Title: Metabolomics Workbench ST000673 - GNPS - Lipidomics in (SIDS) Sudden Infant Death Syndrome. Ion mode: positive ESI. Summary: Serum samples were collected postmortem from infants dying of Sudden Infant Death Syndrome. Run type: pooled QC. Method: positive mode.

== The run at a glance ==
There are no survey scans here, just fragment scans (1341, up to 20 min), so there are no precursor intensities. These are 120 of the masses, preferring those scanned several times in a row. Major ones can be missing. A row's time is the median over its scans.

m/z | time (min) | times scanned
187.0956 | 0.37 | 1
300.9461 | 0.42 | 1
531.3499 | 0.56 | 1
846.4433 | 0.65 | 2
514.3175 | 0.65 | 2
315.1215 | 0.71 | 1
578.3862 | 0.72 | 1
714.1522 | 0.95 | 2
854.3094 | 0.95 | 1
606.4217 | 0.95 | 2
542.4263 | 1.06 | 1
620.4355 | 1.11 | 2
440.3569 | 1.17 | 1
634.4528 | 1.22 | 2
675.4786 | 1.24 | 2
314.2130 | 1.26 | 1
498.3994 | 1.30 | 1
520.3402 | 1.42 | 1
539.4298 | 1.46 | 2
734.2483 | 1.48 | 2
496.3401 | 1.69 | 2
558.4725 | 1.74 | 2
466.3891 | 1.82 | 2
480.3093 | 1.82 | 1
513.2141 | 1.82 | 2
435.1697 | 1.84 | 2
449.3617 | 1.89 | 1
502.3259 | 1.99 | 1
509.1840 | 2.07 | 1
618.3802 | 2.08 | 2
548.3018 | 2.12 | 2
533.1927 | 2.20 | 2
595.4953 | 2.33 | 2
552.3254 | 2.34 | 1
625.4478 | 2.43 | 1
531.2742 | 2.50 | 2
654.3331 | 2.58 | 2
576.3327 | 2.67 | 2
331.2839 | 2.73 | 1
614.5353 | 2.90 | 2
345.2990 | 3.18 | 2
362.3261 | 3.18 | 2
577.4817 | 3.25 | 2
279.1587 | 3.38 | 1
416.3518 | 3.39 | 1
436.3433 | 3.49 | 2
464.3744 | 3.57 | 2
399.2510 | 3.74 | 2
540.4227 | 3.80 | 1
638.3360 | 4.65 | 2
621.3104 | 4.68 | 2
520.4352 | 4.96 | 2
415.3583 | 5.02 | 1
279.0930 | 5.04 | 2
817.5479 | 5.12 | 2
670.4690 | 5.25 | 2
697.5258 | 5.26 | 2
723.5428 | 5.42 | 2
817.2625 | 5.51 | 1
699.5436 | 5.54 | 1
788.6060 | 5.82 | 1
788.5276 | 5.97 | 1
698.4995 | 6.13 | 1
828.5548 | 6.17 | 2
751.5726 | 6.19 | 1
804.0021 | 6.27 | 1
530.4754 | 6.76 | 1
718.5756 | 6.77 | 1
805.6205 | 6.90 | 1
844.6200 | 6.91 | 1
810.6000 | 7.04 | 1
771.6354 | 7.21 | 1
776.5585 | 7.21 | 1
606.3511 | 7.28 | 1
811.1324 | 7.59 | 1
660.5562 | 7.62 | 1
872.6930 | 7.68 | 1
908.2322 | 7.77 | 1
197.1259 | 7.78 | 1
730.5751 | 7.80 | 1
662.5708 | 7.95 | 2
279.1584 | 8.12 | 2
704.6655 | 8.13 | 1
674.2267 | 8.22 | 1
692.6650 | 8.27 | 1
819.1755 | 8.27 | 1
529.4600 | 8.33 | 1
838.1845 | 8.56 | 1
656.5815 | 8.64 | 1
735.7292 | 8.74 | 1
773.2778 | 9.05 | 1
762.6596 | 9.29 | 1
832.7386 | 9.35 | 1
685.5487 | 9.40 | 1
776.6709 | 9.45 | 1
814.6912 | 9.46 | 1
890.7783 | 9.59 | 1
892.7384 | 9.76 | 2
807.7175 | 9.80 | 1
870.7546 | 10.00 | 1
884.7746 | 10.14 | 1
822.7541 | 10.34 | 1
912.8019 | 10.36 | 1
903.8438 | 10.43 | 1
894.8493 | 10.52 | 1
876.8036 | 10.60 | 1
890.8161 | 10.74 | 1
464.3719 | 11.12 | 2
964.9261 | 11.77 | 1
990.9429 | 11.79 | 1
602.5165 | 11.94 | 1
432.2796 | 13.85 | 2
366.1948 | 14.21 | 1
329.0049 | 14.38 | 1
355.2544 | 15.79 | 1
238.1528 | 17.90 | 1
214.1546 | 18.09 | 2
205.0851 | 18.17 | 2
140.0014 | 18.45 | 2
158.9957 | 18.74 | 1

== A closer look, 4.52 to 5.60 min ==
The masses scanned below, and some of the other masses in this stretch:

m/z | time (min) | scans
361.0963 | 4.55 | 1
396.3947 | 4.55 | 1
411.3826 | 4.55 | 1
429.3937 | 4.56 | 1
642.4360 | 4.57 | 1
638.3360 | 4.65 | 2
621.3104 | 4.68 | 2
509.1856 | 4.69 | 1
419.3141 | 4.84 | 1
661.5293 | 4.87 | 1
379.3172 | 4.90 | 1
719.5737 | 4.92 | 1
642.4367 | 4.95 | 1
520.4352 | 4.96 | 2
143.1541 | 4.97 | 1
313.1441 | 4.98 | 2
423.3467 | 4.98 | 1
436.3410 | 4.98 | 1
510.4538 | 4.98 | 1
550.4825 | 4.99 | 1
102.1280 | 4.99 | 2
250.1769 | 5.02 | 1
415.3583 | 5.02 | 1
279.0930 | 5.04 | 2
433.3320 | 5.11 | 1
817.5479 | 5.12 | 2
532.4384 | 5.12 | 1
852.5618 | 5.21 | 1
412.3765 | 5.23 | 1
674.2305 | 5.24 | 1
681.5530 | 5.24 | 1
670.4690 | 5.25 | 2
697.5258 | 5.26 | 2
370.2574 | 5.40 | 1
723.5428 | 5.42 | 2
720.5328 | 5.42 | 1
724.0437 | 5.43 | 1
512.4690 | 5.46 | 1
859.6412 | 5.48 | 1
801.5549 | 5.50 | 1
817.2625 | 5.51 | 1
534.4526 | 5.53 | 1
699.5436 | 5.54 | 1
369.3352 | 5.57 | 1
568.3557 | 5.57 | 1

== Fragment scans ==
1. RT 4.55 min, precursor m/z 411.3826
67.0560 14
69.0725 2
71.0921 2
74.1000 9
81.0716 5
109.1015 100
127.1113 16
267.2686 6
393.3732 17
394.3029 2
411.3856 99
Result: Ion formula C26H51O3+; adduct and structure open. A better scan would help confirm this.
Annotated peaks: 109.1015: C8H13+; 127.1113: C8H15O+; 267.2686: C18H35O+; 393.3732: C26H49O2+; 411.3856: C26H51O3+ precursor

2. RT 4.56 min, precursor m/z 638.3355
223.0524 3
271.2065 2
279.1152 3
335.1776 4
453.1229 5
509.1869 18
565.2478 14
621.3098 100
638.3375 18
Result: Best ion formula, uncertain: C33H54NO7P2+.
Candidates for C33H50O7P2 [M+NH4]+, with the chance of each: 0.37 CC(C)(C)c1ccc(OP2OCC3(CO2)COP(=O)(Oc2ccc(C(C)(C)C)cc2C(C)(C)C)OC3)c(C(C)(C)C)c1; 0.63 something else
Annotated peaks: 453.1229: C21H27O7P2+; 509.1869: C25H35O7P2+; 565.2478: C29H43O7P2+; 621.3098: C33H51O7P2+; 638.3375: C33H54NO7P2+ precursor

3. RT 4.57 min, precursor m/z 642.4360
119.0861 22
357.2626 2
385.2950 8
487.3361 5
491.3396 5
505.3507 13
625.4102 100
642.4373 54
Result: Neutral losses: NH3 to 625.4102. By mass alone: 119.0861 C9H11+.

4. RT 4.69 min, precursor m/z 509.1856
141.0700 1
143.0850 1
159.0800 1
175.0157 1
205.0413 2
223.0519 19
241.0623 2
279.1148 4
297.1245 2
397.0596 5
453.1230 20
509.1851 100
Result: Likely metal adduct ion.

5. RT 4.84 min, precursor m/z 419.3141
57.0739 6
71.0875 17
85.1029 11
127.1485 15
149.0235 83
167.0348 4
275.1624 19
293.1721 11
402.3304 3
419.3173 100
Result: Best ion formula, uncertain: C26H43O4+. This spectrum alone may not be enough to confirm it.
Annotated peaks: 127.1485: C9H19+; 149.0235: C8H5O3+; 167.0348: C8H7O4+; 419.3173: C26H43O4+ precursor

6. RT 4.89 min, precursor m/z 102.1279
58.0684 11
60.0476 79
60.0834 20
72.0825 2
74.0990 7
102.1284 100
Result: Best ion formula, uncertain: C6H16N+.

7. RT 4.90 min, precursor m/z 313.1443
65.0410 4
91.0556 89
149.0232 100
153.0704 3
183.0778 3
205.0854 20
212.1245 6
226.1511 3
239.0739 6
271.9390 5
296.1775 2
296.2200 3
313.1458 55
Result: Tentatively Benzyl butyl phthalate, CCCCOC(=O)c1ccccc1C(=O)OCc1ccccc1 or a related isomer (C19H20O4, [M+H]+). A better scan would help confirm this.
Annotated peaks: 149.0232: C8H5O3+; 205.0854: C12H13O3+; 313.1458: C19H21O4+ precursor

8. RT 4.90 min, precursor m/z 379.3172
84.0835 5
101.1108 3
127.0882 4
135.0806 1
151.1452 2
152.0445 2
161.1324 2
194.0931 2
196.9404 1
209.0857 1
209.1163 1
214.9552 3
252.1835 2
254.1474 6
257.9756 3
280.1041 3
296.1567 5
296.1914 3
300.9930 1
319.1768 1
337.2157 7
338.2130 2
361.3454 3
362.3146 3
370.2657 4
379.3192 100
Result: Best ion formula, uncertain: C22H44NaO3+. This ion alone may not settle the call.

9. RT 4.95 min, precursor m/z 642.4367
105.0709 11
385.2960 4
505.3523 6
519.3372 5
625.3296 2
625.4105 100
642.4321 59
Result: Best ion formula, uncertain: C38H60NO7+.
Candidates for C38H56O7 [M+NH4]+, with the chance of each: 0.10 CCCCCCCCCCCCCCCC(=O)OCC(O)C1OC(c2ccc(C)cc2)OC2COC(c3ccc(C)cc3)OC21 (in silico); 0.90 something else
Annotated peaks: 105.0709: C8H9+; 385.2960: C22H41O5+; 505.3523: C30H49O6+; 625.4105: C38H57O7+; 642.4321: C38H60NO7+ precursor

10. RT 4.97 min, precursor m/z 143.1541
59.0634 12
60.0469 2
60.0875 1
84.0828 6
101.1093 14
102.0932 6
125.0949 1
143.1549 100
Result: Best ion formula, uncertain: C8H19N2+. This ion alone may not settle the call.

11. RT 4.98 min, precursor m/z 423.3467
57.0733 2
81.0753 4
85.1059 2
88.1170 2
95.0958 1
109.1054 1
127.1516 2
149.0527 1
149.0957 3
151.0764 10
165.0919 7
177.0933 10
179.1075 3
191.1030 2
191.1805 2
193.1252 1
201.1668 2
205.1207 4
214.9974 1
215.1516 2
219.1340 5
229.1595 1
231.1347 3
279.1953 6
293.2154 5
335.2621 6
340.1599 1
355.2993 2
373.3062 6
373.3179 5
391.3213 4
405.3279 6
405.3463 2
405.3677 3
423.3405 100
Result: Neutral losses: CH4O to 391.3213. By mass alone: 151.0764 C9H11O2+.

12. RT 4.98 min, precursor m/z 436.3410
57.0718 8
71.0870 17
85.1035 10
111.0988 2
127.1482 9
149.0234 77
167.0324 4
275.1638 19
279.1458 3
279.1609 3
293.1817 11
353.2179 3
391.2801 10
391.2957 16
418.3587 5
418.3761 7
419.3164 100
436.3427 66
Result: Ion C26H46NO4+, likely [M+NH4]+ of C26H42O4; structure open. Likely class: Benzene and substituted derivatives. A better scan would help confirm this.
Annotated peaks: 127.1482: C9H19+; 149.0234: C8H5O3+; 419.3164: C26H43O4+; 436.3427: C26H46NO4+ precursor

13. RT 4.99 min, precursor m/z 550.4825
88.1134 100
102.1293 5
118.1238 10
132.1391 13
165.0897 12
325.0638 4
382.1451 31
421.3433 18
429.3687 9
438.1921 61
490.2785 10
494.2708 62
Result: By mass alone: 132.1391 C7H18NO+, 118.1238 C6H16NO+.

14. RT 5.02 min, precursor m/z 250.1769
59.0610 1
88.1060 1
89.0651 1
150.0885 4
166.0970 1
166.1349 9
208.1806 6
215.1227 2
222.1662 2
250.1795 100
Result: Best ion formula, uncertain: C13H25NNaO2+. This ion alone may not settle the call.
Annotated peaks: 150.0885: C7H13NNaO+; 250.1795: C13H25NNaO2+ precursor

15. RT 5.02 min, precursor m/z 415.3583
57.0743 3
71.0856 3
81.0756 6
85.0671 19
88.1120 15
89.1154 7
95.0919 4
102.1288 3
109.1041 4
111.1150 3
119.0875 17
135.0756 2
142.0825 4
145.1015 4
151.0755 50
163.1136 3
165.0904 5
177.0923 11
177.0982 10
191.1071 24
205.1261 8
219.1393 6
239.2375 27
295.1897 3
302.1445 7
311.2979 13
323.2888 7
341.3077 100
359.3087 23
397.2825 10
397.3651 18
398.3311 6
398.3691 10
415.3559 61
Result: Ion formula C28H47O2+; adduct and structure open. A better scan would help confirm this.

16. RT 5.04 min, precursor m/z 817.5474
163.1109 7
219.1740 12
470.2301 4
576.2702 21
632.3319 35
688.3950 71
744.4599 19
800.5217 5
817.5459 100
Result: Best ion formula, uncertain: C48H73N4O7+. A better scan would help confirm this.
Annotated peaks: 219.1740: C15H23O+; 576.2702: C32H38N3O7+; 632.3319: C36H46N3O7+; 688.3950: C40H54N3O7+; 744.4599: C44H62N3O7+; 800.5217: C48H70N3O7+; 817.5459: C48H73N4O7+ precursor

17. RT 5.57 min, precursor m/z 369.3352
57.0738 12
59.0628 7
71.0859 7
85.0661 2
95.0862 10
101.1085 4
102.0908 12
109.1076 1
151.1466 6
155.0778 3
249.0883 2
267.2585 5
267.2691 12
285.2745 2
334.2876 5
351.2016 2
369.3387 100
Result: Ion formula C23H45O3+; adduct and structure open. Possibly formed in the source.

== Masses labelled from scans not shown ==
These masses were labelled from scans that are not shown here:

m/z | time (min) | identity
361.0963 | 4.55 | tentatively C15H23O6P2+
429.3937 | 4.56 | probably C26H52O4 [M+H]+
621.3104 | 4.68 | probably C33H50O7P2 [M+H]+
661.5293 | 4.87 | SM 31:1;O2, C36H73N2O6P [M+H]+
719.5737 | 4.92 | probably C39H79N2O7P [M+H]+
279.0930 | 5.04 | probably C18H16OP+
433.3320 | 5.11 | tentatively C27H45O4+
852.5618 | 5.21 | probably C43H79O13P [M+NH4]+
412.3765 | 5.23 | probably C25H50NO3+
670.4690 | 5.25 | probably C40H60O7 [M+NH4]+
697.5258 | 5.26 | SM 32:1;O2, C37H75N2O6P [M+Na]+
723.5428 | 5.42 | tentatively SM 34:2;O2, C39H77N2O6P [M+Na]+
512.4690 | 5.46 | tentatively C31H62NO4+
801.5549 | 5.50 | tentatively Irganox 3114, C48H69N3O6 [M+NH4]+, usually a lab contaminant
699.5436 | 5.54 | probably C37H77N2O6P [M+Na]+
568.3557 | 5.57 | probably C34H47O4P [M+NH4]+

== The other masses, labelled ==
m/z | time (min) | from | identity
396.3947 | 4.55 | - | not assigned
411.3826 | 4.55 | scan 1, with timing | probably [M+H-H2O]+ of the molecule that gives 429.3937 (C26H52O4)
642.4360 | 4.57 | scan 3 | not assigned
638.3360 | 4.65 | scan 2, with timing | probably [M+NH4]+ of the molecule that gives 621.3104 (C33H50O7P2)
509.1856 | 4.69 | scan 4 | probably a metal adduct ion
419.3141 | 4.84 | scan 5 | tentatively C26H43O4+
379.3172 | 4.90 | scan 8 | tentatively C22H44NaO3+
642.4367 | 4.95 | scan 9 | tentatively C38H60NO7+
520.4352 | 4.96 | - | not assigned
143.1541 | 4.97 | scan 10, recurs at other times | tentatively C8H19N2+ (perhaps background, or a peak's tail)
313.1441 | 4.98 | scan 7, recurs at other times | tentatively Benzyl butyl phthalate or an isomer, C19H20O4 [M+H]+, usually a lab contaminant (perhaps background, or a peak's tail)
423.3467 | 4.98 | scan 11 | not assigned
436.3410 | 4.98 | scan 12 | probably C26H42O4 [M+NH4]+
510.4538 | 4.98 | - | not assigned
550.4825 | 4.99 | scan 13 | not assigned
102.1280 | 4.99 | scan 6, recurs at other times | tentatively C6H16N+ (perhaps background, or a peak's tail)
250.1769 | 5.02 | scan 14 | tentatively C13H25NNaO2+
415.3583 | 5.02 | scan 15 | probably C28H47O2+
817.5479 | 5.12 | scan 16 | tentatively C48H73N4O7+
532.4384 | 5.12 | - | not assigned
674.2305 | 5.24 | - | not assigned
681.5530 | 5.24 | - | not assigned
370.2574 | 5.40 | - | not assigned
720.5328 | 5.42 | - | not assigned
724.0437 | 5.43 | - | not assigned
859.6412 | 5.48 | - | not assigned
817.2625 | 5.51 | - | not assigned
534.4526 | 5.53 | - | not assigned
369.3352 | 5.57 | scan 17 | probably C23H45O3+

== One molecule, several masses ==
- At 4.56 min, 2 masses probably come from one molecule, C26H52O4: 429.3937 [M+H]+ and 411.3826 [M+H-H2O]+.
- At 4.68 min, 2 masses probably come from one molecule, C33H50O7P2: 621.3104 [M+H]+ and 638.3360 [M+NH4]+.